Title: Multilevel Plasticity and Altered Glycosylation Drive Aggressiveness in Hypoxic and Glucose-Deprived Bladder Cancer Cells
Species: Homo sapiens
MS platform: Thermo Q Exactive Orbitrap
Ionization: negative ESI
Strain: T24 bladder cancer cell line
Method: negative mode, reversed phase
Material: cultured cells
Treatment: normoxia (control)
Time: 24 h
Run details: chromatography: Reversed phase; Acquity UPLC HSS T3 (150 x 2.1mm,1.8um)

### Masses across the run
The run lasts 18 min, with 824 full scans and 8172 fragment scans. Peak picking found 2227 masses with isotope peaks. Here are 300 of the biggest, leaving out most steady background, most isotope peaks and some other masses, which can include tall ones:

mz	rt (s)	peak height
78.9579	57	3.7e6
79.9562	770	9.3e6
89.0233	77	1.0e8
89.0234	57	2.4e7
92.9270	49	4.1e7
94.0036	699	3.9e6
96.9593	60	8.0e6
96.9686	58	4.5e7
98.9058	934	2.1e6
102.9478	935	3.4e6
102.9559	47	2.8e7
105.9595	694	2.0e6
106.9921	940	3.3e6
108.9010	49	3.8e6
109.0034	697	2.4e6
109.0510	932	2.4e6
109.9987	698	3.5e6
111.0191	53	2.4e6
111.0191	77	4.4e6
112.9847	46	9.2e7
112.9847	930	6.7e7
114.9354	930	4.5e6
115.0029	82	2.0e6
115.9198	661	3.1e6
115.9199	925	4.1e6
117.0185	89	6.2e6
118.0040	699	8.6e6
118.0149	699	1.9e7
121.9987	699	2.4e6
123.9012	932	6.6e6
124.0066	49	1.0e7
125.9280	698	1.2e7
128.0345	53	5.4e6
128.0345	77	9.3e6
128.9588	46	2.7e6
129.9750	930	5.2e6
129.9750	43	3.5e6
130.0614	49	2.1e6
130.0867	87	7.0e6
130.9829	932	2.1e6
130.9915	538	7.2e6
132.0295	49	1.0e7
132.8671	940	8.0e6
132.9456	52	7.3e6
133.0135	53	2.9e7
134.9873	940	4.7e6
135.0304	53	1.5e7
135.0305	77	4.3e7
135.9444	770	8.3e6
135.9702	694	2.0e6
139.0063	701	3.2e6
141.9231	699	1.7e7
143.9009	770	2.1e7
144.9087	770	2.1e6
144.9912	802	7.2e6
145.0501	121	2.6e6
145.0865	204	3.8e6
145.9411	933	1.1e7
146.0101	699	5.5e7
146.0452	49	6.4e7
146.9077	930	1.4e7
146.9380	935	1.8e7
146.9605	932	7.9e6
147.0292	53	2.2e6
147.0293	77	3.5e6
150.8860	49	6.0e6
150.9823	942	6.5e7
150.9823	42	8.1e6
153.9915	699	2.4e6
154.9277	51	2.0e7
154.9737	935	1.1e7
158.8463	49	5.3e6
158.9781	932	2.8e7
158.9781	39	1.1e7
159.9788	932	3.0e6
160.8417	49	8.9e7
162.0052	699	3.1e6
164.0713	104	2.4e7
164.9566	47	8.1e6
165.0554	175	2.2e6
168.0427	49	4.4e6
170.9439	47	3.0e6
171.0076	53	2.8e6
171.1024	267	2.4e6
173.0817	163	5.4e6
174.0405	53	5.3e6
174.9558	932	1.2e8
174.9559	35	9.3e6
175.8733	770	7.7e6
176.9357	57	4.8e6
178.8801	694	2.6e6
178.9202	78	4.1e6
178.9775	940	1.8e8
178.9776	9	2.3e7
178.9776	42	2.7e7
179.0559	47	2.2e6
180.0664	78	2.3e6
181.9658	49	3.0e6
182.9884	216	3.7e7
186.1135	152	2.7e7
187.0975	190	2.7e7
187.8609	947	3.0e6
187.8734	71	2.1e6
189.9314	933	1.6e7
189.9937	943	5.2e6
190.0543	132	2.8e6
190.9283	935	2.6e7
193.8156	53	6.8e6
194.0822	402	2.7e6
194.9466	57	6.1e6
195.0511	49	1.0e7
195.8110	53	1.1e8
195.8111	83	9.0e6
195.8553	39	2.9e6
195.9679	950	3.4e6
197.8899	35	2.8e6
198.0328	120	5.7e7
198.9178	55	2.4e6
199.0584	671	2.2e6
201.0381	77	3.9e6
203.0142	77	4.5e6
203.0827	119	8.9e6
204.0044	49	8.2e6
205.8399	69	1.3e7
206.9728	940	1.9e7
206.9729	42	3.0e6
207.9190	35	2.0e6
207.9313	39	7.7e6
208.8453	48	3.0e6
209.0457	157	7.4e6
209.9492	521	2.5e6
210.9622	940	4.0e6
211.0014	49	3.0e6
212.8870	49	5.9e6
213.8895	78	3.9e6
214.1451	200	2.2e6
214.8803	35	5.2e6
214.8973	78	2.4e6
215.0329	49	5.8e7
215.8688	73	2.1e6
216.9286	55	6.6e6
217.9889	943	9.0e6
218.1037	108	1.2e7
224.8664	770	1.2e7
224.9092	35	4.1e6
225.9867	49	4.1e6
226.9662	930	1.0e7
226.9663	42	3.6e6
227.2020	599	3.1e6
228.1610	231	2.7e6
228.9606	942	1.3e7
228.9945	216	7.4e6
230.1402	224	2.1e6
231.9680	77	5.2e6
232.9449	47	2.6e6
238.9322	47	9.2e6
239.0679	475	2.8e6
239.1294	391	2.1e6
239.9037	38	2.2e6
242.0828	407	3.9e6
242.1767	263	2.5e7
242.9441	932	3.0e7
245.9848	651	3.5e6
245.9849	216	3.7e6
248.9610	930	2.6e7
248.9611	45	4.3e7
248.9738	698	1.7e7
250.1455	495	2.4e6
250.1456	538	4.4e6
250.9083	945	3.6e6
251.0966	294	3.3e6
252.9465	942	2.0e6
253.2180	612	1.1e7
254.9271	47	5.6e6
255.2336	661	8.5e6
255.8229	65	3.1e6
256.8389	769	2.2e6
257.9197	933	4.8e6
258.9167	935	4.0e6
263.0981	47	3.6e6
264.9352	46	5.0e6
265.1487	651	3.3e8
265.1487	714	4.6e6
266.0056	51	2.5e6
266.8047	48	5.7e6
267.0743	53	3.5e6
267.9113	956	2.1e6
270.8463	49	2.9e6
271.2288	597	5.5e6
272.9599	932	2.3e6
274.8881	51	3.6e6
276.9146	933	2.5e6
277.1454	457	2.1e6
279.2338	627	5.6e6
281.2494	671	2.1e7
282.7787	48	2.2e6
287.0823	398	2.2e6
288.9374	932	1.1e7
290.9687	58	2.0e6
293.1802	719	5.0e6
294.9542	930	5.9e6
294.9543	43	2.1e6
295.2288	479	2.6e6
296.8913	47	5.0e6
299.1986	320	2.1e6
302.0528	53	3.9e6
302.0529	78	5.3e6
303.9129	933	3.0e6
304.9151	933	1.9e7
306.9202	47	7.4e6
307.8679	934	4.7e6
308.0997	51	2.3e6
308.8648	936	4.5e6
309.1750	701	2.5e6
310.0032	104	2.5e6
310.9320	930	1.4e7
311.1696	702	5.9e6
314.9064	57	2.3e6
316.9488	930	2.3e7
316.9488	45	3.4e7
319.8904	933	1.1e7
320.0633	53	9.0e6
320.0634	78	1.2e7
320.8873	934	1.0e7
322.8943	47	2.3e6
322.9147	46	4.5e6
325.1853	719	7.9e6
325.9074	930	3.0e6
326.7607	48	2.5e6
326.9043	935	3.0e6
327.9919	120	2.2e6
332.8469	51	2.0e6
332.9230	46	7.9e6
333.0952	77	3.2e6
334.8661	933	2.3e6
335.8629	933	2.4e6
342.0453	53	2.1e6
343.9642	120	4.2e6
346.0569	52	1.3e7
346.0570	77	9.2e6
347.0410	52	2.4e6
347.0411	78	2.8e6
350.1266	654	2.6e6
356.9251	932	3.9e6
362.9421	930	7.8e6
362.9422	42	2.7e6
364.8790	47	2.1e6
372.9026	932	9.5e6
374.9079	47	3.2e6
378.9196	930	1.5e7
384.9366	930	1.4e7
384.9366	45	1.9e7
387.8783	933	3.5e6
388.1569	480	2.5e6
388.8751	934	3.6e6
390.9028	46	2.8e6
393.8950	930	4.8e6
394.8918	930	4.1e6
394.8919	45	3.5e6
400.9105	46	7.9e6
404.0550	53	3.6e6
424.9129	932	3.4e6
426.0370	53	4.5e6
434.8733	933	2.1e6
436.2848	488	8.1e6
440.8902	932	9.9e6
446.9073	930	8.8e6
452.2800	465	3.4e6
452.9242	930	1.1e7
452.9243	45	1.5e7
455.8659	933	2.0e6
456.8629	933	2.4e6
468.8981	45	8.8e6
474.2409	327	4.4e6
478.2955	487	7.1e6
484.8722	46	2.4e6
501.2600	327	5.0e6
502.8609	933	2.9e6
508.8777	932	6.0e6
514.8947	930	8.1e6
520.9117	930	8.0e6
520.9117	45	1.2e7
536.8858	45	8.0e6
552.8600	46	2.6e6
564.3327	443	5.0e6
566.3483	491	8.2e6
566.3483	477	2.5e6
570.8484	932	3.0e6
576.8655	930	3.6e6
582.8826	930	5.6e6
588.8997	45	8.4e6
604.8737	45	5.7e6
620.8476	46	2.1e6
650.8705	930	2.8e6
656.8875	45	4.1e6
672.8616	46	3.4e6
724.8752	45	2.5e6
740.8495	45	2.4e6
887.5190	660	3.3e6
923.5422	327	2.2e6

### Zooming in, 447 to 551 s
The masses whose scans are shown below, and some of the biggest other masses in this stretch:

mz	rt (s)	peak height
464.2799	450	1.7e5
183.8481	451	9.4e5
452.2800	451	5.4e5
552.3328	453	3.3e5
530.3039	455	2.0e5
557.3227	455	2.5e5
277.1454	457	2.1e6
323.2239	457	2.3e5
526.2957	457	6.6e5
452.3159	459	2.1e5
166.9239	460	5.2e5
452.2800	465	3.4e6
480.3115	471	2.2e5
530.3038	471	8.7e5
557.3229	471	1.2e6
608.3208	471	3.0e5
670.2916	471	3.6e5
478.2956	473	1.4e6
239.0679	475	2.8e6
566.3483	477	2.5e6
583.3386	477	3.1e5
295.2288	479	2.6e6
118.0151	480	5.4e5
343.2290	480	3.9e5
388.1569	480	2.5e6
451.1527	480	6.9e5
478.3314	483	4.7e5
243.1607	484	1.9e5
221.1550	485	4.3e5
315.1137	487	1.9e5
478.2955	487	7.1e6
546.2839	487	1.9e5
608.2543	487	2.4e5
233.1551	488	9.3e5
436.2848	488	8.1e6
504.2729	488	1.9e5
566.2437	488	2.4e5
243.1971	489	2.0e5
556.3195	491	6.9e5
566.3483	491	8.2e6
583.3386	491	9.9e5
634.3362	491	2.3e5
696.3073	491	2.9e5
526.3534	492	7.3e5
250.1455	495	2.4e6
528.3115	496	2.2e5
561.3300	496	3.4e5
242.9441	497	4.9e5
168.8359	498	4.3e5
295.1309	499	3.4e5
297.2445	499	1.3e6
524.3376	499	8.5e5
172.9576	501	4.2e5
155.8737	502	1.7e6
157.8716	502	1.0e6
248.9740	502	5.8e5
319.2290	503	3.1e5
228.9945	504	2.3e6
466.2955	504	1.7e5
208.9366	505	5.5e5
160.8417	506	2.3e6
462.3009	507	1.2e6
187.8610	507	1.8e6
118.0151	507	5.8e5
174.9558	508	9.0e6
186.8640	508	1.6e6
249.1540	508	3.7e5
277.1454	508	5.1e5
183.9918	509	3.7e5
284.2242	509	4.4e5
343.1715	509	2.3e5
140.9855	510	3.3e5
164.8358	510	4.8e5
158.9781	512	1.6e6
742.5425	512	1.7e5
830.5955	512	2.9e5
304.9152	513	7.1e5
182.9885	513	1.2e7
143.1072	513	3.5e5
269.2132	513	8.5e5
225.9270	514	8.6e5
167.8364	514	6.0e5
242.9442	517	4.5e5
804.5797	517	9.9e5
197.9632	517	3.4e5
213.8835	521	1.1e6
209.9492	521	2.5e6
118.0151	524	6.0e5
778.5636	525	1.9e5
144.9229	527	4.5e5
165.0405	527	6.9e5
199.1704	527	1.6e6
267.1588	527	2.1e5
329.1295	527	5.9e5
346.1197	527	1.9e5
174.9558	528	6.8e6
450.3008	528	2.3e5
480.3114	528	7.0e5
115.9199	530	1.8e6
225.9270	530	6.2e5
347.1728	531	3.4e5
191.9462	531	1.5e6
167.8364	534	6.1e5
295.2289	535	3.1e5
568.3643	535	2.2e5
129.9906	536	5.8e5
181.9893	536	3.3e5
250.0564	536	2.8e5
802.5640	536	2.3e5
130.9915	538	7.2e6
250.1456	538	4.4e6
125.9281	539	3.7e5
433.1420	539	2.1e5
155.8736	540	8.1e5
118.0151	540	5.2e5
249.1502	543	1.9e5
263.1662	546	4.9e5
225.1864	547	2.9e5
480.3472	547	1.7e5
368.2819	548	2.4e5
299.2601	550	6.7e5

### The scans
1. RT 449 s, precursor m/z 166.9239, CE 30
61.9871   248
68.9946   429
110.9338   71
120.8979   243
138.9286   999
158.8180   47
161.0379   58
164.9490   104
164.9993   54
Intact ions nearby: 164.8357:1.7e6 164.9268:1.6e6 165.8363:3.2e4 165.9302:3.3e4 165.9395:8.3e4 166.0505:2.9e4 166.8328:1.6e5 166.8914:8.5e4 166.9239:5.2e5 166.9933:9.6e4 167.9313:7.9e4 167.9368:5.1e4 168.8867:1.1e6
Reads as inorganic or metal-containing ion.

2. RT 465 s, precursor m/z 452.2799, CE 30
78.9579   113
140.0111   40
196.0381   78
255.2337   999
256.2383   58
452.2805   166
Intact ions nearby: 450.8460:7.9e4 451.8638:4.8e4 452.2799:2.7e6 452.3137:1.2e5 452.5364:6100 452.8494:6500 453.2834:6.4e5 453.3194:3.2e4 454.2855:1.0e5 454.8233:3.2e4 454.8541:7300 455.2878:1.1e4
[M-H]- of LPE 16:0, C21H44NO7P; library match, given at the level the spectrum supports. Branching and the place of the chain on the backbone are not determined. (lysophosphatidylethanolamine).
Peaks: 78.9579 O3P-; 140.0111 C2H7NO4P-; 452.2805 precursor

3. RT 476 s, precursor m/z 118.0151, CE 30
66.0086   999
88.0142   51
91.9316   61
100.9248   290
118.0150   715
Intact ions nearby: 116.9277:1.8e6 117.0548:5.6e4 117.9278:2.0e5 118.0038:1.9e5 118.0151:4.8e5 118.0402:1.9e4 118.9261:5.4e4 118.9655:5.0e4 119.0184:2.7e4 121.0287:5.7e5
Ion formula probably C3H4NO4-.

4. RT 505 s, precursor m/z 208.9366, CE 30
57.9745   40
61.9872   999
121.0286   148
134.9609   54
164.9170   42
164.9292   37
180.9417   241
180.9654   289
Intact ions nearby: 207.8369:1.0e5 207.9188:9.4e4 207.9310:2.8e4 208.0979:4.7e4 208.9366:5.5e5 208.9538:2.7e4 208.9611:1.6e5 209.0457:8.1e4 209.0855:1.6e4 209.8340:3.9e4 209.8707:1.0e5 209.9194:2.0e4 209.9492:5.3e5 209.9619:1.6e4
Reads as inorganic or metal-containing ion.

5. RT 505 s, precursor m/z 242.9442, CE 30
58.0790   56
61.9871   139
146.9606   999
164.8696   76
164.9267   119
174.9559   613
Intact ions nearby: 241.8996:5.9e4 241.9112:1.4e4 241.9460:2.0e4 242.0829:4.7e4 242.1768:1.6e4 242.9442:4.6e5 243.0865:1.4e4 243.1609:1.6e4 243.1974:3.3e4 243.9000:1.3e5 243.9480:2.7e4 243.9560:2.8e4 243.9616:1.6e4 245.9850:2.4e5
Reads as inorganic or metal-containing ion.

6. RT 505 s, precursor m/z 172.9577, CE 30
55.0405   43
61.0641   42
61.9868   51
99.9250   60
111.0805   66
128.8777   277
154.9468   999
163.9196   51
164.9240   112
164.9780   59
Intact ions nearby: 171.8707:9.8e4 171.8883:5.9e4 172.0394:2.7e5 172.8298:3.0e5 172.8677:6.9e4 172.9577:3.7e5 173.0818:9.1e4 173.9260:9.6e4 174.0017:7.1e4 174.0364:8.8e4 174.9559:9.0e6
Reads as inorganic or metal-containing ion. The spectrum may be mixed.

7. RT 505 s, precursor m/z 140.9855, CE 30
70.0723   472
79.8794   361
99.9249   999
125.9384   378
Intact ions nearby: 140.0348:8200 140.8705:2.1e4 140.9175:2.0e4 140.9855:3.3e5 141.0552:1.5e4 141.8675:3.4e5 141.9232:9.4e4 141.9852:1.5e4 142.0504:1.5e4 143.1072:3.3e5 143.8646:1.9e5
Reads as inorganic or metal-containing ion.

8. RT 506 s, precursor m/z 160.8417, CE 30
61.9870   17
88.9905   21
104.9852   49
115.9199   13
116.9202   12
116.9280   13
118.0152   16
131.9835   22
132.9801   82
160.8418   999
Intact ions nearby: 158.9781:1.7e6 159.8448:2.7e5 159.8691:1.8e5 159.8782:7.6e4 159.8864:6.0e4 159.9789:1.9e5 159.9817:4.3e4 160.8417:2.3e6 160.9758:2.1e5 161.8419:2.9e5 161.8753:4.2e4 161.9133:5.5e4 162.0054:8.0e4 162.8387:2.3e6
Reads as inorganic or metal-containing ion.

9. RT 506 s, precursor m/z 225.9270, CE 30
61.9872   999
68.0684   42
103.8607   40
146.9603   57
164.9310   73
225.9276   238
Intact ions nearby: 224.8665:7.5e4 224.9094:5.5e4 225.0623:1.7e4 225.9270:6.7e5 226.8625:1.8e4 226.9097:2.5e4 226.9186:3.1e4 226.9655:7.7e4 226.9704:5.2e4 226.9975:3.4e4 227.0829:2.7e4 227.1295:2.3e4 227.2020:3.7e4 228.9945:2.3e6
Reads as inorganic or metal-containing ion. A better scan would help confirm this.

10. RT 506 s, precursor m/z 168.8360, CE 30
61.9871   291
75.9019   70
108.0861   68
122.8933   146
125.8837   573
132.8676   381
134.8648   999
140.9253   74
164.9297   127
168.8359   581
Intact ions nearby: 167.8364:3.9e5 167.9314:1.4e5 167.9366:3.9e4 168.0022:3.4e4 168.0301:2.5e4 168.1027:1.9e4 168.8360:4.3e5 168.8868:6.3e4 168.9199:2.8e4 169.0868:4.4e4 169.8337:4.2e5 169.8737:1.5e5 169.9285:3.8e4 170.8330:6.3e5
Reads as inorganic or metal-containing ion.

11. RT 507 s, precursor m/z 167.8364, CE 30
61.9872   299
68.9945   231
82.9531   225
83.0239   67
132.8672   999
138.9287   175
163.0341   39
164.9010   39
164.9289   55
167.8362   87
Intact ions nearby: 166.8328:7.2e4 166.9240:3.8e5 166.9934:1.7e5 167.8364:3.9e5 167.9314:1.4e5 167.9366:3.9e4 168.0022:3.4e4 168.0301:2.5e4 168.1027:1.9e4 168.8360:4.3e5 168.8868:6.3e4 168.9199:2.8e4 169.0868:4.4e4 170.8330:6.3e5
Reads as inorganic or metal-containing ion.

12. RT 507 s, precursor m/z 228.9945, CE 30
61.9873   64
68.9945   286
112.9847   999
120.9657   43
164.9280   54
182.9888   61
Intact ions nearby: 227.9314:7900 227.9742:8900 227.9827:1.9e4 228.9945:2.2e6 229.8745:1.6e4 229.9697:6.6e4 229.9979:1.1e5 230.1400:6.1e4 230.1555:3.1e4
Ion formula C4H3F6O4-; adduct and structure open. A better scan would help confirm this.
Peaks: 68.9945 CF3-; 112.9847 C2F3O2-

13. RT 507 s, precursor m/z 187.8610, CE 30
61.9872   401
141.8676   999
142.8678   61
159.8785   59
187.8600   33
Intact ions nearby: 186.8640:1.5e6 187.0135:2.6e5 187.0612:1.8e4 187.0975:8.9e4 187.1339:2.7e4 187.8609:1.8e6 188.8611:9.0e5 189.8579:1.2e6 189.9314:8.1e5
Reads as inorganic or metal-containing ion.

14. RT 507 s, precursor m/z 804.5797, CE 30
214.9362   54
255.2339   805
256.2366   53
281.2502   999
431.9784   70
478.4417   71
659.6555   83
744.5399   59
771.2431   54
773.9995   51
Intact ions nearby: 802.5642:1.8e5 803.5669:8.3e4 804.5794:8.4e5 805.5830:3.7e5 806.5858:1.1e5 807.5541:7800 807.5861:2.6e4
Ion formula C43H83NO10P-; adduct and structure open. A better scan would help confirm this.

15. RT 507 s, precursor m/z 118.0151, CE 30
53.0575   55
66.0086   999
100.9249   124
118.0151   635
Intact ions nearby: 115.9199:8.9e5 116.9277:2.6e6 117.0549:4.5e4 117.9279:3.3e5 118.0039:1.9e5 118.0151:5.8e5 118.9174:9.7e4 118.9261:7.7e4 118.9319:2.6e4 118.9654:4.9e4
Ion formula probably C3H4NO4-. A better scan would help confirm this. The spectrum may be mixed.

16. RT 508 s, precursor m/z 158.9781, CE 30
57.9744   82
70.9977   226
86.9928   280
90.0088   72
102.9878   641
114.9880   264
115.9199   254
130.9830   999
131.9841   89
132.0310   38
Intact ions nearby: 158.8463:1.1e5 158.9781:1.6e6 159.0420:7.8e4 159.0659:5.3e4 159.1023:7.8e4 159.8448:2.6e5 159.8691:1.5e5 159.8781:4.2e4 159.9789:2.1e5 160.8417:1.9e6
Mass differences fit CO to 130.9830, CO2 to 114.9880.

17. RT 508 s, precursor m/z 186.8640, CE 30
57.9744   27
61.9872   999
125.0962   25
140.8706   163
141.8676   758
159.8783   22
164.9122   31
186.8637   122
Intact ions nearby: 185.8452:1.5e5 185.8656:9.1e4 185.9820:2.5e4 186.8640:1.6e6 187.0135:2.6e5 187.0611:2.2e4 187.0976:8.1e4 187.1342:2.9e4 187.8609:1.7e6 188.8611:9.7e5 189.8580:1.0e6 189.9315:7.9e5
Reads as inorganic or metal-containing ion.

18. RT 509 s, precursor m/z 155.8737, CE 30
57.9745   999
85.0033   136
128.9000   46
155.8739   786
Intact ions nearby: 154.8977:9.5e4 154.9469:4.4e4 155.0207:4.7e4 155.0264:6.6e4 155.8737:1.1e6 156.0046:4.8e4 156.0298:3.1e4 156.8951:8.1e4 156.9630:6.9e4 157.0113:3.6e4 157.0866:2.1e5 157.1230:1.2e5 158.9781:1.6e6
Reads as inorganic or metal-containing ion.

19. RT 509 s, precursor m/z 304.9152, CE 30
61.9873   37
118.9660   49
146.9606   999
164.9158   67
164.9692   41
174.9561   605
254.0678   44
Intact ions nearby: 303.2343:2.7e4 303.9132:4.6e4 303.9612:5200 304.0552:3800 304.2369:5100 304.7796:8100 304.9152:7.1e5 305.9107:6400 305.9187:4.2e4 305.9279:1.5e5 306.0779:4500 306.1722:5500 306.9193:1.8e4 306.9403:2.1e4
Reads as inorganic or metal-containing ion.

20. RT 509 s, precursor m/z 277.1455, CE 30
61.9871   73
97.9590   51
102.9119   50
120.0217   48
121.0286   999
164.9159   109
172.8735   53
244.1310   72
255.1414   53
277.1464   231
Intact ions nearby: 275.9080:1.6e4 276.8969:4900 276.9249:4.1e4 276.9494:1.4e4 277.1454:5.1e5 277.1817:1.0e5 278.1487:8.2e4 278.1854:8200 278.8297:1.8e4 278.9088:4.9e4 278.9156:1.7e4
Ion formula C16H21O4-; adduct and structure open.
Peaks: 121.0286 C7H5O2-; 277.1464 precursor

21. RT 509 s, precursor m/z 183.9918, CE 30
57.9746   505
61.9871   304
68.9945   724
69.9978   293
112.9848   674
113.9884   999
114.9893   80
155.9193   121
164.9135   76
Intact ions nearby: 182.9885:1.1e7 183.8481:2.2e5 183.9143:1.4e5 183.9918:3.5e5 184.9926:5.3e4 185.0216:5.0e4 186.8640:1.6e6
Ion formula C3HF6O2-; adduct and structure open. What was isolated is the M+1 isotope of that ion. The spectrum may be mixed.

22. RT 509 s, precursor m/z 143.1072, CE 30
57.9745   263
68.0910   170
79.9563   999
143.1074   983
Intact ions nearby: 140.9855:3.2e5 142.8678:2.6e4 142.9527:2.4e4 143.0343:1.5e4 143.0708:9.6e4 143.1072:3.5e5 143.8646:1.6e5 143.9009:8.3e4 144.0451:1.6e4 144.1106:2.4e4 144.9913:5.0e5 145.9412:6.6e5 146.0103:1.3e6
Reads as inorganic or metal-containing ion. A better scan would help confirm this. The spectrum may be mixed.

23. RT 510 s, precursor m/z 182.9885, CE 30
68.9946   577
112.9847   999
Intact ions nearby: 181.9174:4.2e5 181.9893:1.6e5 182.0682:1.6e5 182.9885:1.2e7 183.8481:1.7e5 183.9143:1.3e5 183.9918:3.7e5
Ion formula C3HF6O2-; adduct and structure open. Likely class: Organooxygen compounds.
Peaks: 68.9946 CF3-; 112.9847 C2F3O2- (loss of CHF3)

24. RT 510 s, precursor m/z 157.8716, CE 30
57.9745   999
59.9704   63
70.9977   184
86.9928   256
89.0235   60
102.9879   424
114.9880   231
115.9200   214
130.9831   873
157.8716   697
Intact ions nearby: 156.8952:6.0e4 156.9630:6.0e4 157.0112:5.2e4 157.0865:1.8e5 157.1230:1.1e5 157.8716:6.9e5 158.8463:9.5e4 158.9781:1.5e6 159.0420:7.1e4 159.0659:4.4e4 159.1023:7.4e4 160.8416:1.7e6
Reads as inorganic or metal-containing ion.

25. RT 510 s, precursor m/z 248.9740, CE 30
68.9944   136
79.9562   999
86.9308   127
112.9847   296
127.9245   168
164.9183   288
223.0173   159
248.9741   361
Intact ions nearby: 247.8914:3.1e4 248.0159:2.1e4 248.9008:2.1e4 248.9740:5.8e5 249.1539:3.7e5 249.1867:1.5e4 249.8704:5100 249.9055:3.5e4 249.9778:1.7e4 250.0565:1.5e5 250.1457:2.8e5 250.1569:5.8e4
Reads as inorganic or metal-containing ion.

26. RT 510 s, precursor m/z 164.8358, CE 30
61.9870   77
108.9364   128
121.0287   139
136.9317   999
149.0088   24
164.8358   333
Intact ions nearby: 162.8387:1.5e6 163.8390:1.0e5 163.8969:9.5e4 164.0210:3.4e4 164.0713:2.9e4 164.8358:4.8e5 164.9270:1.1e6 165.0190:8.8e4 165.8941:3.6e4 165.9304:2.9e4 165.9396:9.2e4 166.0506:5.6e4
Reads as inorganic or metal-containing ion. The spectrum may be mixed.

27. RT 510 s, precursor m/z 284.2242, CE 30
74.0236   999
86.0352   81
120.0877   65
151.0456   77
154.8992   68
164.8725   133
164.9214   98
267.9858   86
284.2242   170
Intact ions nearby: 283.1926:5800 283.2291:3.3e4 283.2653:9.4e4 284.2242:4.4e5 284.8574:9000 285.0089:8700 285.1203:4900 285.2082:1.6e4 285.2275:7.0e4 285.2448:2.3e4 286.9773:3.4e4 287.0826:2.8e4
Tentatively Gly-C14:0, CCCCCCCCCCCCCC(=O)NCC(=O)O or a related isomer (C16H31NO3, [M-H]-). Likely class: Carboxylic acids and derivatives.
Peaks: 74.0236 C2H4NO2-; 284.2242 precursor

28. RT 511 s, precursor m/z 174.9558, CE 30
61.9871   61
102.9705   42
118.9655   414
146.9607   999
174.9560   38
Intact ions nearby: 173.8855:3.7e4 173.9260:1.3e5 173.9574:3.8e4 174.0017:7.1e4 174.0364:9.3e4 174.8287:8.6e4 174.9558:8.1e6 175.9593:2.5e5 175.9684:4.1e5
Reads as inorganic or metal-containing ion.

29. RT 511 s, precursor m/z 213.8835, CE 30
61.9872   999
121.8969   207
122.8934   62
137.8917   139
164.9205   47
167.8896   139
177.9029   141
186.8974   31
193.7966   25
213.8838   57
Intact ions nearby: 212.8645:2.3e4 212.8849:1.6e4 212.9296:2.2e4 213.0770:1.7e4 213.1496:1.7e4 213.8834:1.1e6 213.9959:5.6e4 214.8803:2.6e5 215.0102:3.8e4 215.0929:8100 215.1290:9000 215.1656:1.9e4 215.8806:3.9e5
Reads as inorganic or metal-containing ion.

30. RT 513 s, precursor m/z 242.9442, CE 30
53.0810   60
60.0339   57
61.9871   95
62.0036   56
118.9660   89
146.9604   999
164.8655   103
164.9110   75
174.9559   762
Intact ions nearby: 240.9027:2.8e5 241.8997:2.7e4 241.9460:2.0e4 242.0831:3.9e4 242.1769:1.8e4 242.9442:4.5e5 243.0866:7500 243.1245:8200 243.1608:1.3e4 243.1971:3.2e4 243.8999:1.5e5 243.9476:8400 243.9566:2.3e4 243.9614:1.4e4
Reads as inorganic or metal-containing ion. A better scan would help confirm this.

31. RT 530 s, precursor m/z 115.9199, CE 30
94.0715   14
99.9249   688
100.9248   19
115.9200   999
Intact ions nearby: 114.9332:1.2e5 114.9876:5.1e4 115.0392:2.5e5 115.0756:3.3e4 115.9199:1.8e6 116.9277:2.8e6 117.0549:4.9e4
Reads as inorganic or metal-containing ion. A better scan would help confirm this.

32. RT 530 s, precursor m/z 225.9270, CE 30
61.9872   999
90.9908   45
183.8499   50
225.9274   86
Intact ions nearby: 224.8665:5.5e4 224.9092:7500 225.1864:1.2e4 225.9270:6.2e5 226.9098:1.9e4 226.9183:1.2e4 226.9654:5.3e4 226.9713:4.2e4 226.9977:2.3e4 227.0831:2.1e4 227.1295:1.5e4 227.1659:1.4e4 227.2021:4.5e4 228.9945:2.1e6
Reads as inorganic or metal-containing ion. A better scan would help confirm this.

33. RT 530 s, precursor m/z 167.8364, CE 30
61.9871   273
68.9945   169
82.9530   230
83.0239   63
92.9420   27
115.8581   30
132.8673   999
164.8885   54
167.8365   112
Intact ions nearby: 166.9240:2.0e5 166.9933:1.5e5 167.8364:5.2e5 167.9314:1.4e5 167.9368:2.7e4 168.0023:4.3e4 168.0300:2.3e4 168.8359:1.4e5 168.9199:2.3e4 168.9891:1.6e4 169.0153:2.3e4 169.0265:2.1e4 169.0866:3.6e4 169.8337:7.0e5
Reads as inorganic or metal-containing ion.

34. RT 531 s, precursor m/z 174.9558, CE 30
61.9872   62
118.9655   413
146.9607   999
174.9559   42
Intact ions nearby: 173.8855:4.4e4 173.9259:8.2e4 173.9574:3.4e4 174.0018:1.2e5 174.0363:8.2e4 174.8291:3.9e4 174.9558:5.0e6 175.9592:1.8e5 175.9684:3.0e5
Reads as inorganic or metal-containing ion.

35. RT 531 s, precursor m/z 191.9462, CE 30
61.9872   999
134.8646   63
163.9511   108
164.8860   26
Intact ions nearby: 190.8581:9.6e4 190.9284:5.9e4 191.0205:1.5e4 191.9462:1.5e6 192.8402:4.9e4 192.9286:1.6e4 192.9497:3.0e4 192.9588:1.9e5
Reads as inorganic or metal-containing ion.

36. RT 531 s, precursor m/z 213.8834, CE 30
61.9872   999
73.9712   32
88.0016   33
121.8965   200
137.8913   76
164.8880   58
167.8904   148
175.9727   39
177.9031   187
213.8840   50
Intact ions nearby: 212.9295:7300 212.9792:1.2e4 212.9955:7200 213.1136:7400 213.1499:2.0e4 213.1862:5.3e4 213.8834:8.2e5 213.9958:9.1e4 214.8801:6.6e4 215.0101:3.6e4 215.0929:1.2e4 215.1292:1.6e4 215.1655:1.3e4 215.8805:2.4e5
Reads as inorganic or metal-containing ion.

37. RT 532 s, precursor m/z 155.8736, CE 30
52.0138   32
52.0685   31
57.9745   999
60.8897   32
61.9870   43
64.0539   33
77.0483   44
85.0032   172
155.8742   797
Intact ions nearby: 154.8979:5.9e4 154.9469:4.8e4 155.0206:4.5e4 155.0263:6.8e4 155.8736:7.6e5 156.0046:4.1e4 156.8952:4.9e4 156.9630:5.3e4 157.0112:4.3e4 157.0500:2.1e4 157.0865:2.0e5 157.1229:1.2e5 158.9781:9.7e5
Reads as inorganic or metal-containing ion.

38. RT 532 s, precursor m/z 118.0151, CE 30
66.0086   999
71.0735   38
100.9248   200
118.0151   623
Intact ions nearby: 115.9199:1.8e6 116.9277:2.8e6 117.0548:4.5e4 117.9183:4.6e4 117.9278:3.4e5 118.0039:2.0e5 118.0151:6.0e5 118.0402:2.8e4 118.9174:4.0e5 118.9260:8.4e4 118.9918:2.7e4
Ion formula probably C3H4NO4-. A better scan would help confirm this. The spectrum may be mixed.

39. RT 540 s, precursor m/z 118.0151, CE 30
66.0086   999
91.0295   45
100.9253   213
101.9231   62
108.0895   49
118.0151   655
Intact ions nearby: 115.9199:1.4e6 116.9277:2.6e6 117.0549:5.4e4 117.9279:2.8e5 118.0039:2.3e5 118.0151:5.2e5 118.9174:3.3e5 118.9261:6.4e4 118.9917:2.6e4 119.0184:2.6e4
Ion formula C3H4NO4-; adduct and structure open. A better scan would help confirm this. The spectrum may be mixed.

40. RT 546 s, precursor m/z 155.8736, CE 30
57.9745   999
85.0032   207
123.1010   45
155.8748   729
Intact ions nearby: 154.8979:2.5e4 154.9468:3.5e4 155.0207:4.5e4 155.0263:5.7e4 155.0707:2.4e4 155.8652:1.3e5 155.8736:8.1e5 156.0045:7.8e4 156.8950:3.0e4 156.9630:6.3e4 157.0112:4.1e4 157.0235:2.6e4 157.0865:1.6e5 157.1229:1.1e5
Reads as inorganic or metal-containing ion. A better scan would help confirm this.

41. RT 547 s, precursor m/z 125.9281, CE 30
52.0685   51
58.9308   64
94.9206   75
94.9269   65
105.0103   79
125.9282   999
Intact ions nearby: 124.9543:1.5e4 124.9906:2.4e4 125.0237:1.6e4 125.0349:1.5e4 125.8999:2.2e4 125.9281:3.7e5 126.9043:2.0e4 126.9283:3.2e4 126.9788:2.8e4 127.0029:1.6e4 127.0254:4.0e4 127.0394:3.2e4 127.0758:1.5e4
Reads as inorganic or metal-containing ion.

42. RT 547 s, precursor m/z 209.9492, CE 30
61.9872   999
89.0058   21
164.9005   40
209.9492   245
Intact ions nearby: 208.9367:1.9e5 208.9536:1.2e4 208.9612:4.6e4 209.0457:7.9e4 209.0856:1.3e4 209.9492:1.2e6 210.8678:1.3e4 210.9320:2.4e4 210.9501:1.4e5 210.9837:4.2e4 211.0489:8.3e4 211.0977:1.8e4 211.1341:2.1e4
Reads as inorganic or metal-containing ion.

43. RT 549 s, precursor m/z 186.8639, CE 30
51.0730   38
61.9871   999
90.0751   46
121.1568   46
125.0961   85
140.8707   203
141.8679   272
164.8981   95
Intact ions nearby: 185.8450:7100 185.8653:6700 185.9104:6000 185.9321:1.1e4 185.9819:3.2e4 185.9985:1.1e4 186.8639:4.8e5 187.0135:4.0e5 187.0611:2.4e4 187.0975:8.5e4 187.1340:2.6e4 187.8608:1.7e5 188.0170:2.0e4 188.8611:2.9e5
Reads as inorganic or metal-containing ion. The spectrum may be mixed.

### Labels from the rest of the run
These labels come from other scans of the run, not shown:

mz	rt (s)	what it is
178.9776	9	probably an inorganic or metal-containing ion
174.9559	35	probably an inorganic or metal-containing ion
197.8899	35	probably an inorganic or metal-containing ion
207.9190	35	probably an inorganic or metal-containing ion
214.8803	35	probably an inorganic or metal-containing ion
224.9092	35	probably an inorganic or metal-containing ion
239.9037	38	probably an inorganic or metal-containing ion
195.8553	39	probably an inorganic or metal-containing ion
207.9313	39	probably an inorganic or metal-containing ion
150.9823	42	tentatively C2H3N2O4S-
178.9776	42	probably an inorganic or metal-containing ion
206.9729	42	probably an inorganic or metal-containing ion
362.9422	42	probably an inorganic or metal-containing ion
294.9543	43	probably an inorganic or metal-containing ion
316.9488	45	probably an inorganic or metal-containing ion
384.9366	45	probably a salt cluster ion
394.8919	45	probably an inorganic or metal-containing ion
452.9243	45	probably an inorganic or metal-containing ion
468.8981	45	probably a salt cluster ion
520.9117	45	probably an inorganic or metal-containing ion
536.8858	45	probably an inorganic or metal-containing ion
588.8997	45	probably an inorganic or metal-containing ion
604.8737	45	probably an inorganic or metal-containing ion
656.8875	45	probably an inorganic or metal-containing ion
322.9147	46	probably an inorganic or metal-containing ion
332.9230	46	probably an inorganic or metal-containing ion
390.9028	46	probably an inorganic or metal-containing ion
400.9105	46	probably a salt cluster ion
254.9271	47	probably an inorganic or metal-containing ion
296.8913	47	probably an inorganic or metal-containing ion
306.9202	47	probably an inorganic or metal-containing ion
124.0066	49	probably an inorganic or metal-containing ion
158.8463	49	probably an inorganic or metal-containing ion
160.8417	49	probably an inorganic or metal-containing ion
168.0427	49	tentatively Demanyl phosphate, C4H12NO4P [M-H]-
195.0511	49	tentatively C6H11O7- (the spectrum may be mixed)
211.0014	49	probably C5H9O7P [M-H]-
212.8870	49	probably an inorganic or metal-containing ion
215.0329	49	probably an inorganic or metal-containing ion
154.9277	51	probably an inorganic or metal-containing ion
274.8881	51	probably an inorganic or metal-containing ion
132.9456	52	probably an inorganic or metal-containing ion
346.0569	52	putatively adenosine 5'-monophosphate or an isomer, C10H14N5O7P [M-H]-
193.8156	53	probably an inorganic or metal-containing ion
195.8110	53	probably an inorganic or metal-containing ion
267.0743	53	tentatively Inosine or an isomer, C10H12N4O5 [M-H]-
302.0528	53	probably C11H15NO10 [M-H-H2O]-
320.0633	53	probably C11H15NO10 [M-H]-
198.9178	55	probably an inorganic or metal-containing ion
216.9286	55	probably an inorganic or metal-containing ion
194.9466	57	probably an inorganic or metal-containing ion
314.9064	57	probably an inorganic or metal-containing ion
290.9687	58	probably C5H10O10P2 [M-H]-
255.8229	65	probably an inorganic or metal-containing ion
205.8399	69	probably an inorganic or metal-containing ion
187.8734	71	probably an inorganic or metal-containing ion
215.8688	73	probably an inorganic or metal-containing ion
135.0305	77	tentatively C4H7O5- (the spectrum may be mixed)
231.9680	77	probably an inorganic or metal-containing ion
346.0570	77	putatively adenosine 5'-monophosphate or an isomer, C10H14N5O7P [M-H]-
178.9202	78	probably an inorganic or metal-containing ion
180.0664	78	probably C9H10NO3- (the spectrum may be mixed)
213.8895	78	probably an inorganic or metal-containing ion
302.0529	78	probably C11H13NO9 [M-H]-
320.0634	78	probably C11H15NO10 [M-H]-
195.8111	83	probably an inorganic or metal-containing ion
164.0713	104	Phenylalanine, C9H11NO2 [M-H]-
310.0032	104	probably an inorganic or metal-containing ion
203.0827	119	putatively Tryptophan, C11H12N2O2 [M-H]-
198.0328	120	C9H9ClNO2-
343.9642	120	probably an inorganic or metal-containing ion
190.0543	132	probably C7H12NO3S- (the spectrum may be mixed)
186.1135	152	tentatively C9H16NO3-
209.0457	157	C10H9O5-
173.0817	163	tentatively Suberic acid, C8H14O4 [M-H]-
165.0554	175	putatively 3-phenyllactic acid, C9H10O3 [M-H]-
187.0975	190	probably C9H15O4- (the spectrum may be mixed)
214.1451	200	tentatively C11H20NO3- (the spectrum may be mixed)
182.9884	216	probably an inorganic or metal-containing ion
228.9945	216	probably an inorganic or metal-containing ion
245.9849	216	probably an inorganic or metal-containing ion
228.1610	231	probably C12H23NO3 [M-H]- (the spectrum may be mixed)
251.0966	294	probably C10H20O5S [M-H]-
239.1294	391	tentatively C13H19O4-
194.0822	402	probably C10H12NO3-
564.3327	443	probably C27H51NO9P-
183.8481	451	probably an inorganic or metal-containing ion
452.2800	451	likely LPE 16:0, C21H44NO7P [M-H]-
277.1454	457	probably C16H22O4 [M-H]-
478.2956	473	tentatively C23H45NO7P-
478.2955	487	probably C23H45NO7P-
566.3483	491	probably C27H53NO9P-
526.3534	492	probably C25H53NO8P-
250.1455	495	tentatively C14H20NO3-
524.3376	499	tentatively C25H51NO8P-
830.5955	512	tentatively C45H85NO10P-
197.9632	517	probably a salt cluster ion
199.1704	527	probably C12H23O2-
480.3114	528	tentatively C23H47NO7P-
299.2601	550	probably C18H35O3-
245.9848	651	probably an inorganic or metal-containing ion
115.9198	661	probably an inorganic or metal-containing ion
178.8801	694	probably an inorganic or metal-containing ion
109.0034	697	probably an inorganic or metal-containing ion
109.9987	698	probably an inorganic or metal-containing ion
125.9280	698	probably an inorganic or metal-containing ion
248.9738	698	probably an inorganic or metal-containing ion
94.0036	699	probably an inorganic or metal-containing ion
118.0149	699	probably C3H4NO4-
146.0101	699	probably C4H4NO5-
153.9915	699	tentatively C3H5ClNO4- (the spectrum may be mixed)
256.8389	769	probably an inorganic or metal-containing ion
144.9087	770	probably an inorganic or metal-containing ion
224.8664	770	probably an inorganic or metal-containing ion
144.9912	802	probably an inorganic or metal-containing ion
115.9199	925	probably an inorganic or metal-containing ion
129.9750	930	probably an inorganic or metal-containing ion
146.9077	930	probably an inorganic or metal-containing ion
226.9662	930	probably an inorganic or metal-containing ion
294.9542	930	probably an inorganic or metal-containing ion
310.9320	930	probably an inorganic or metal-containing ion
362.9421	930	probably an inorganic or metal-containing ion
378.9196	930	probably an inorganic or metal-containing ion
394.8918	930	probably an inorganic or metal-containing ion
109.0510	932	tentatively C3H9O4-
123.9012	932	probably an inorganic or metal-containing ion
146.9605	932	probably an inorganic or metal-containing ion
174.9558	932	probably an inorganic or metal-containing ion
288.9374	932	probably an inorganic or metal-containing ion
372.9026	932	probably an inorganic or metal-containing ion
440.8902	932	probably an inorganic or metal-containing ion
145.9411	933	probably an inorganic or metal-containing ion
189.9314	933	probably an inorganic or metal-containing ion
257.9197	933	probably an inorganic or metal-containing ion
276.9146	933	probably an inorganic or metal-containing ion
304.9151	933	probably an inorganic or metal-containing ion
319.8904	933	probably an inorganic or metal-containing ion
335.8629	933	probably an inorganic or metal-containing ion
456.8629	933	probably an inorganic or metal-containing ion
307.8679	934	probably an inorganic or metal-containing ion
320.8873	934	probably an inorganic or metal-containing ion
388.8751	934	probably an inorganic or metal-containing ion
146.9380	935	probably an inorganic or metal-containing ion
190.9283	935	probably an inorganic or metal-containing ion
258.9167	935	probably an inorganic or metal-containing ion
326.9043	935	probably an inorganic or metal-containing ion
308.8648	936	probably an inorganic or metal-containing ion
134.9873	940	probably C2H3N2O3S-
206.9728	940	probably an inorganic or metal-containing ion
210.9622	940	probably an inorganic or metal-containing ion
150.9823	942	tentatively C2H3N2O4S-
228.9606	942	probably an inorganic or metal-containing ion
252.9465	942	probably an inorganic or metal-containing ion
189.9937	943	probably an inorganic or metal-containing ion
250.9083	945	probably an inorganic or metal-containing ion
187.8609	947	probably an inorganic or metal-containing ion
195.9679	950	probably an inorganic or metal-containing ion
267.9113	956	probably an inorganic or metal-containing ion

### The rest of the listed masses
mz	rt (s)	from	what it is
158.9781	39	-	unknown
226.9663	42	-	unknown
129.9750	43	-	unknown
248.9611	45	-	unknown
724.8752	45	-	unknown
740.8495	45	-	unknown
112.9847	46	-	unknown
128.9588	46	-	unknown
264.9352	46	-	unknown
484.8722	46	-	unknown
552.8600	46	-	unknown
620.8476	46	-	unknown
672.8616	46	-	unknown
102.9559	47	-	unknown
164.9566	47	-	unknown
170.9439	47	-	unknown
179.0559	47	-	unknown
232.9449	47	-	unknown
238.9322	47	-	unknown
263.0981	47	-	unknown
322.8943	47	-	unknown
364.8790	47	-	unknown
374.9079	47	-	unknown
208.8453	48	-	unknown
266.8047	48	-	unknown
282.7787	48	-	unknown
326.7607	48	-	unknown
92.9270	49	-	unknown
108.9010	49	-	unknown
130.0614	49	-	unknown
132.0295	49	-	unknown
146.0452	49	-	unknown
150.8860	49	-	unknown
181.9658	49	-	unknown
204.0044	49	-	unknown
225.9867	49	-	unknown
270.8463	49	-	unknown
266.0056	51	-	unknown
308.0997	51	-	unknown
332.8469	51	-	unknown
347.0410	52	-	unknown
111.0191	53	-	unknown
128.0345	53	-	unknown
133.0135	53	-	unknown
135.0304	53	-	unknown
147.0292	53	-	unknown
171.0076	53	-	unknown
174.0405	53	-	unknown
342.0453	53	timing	probably [M+Na-2H]- of the molecule that gives 320.0633 (C11H15NO10)
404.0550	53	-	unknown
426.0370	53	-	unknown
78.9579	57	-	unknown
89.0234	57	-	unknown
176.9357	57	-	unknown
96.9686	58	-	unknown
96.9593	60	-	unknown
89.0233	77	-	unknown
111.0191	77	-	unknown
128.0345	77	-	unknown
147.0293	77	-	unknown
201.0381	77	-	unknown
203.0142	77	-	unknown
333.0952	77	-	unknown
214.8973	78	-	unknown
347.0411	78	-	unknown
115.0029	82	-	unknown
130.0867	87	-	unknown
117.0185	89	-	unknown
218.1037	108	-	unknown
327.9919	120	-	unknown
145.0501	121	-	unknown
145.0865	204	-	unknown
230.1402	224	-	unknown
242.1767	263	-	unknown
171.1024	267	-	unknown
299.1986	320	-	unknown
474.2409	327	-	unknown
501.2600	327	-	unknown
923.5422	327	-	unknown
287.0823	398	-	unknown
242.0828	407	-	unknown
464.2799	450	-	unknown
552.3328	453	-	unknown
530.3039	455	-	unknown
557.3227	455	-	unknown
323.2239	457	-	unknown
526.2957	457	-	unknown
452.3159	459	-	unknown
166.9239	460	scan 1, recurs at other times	probably an inorganic or metal-containing ion (perhaps background, or a peak's tail)
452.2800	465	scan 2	putatively LPE 16:0, C21H44NO7P [M-H]-
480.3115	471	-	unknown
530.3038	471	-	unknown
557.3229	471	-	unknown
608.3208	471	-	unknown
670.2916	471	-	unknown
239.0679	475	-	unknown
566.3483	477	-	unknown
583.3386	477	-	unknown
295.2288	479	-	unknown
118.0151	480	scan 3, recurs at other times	tentatively C3H4NO4- (perhaps background, or a peak's tail)
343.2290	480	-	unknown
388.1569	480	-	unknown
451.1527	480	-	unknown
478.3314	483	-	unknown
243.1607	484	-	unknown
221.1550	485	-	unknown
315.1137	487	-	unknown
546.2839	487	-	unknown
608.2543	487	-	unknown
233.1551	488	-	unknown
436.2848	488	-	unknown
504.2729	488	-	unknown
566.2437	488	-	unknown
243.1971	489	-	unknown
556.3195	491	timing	probably [M+Cl]- of the molecule that gives 566.3483 (C26H52NO7P)
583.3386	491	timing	probably [M+NO3]- of the molecule that gives 566.3483 (C26H52NO7P)
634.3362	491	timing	probably [M+HCOO+HCOONa]- of the molecule that gives 566.3483 (C26H52NO7P)
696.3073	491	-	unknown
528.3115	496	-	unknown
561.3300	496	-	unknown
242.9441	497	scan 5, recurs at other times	probably an inorganic or metal-containing ion (perhaps background, or a peak's tail)
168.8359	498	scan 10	probably an inorganic or metal-containing ion
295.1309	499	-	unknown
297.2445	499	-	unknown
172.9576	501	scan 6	probably an inorganic or metal-containing ion
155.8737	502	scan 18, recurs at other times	probably an inorganic or metal-containing ion (perhaps background, or a peak's tail)
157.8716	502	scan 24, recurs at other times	probably an inorganic or metal-containing ion (perhaps background, or a peak's tail)
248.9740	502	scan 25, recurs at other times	probably an inorganic or metal-containing ion (perhaps background, or a peak's tail)
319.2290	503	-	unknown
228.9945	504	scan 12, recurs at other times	probably C4H3F6O4- (perhaps background, or a peak's tail)
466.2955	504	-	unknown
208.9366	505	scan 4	probably an inorganic or metal-containing ion
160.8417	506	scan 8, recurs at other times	probably an inorganic or metal-containing ion (perhaps background, or a peak's tail)
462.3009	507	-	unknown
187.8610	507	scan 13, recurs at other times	probably an inorganic or metal-containing ion (perhaps background, or a peak's tail)
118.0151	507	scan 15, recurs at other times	tentatively C3H4NO4- (the spectrum may be mixed) (perhaps background, or a peak's tail)
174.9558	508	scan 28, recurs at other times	probably an inorganic or metal-containing ion (perhaps background, or a peak's tail)
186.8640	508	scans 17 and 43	probably an inorganic or metal-containing ion
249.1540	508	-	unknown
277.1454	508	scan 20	C16H21O4-
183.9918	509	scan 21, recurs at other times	perhaps an isotope peak of C3HF6O2- (perhaps background, or a peak's tail)
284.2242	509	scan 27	tentatively Gly-C14:0 or an isomer, C16H31NO3 [M-H]-
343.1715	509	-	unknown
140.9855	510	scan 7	probably an inorganic or metal-containing ion
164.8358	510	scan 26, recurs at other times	probably an inorganic or metal-containing ion (perhaps background, or a peak's tail)
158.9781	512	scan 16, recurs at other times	unknown (perhaps background, or a peak's tail)
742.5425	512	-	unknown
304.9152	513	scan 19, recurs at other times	probably an inorganic or metal-containing ion (perhaps background, or a peak's tail)
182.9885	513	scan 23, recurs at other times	C3HF6O2- (perhaps background, or a peak's tail)
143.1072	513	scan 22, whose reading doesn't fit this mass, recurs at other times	unknown (perhaps background, or a peak's tail)
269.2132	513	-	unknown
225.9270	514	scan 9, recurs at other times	probably an inorganic or metal-containing ion (perhaps background, or a peak's tail)
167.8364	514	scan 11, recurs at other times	probably an inorganic or metal-containing ion (perhaps background, or a peak's tail)
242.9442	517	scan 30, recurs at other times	probably an inorganic or metal-containing ion (perhaps background, or a peak's tail)
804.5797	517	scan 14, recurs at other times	probably C43H83NO10P- (perhaps background, or a peak's tail)
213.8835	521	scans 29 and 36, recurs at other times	probably an inorganic or metal-containing ion (perhaps background, or a peak's tail)
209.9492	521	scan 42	probably an inorganic or metal-containing ion
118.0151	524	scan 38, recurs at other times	tentatively C3H4NO4- (the spectrum may be mixed) (perhaps background, or a peak's tail)
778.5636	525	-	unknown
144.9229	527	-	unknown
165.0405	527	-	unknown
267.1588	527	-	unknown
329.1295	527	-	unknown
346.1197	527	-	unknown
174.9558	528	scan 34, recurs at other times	probably an inorganic or metal-containing ion (perhaps background, or a peak's tail)
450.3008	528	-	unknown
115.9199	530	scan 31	probably an inorganic or metal-containing ion
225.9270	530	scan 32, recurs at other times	probably an inorganic or metal-containing ion (perhaps background, or a peak's tail)
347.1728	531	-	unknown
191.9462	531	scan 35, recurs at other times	probably an inorganic or metal-containing ion (perhaps background, or a peak's tail)
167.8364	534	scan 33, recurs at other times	probably an inorganic or metal-containing ion (perhaps background, or a peak's tail)
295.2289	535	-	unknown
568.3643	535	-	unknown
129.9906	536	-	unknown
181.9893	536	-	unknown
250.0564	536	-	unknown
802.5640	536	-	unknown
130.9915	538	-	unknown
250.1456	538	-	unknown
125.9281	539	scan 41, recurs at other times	probably an inorganic or metal-containing ion (perhaps background, or a peak's tail)
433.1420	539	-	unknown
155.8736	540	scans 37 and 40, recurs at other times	probably an inorganic or metal-containing ion (perhaps background, or a peak's tail)
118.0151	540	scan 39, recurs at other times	probably C3H4NO4- (the spectrum may be mixed) (perhaps background, or a peak's tail)
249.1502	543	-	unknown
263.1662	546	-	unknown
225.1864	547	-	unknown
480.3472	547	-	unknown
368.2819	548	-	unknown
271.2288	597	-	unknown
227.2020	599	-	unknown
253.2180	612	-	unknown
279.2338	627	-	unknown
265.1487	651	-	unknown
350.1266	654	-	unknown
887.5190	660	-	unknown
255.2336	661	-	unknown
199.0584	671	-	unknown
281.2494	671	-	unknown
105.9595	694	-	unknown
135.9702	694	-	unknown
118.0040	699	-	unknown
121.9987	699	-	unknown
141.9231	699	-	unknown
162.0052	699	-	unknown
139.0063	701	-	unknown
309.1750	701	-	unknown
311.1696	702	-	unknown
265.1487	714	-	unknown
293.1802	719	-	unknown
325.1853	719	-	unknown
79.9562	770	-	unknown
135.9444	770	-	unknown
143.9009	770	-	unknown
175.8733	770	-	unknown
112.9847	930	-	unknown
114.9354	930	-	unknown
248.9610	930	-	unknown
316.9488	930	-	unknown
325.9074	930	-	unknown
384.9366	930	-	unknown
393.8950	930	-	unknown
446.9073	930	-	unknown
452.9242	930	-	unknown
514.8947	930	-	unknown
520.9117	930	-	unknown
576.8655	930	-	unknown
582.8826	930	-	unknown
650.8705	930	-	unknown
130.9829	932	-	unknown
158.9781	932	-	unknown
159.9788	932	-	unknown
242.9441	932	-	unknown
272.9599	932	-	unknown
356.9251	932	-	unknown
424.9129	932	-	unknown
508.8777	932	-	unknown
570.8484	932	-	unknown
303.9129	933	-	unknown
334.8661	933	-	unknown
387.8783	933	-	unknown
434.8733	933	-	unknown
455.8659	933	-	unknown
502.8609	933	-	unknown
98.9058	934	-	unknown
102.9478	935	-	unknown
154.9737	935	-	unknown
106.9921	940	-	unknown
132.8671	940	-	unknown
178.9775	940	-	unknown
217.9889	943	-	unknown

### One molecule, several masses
- At 53 s, 2 masses probably come from one molecule, C11H15NO10: 320.0633 [M-H]- and 342.0453 [M+Na-2H]-.
- At 491 s, 4 masses probably come from one molecule, C26H52NO7P: 566.3483 [M+HCOO]-, 556.3195 [M+Cl]-, 583.3386 [M+NO3]- and 634.3362 [M+HCOO+HCOONa]-.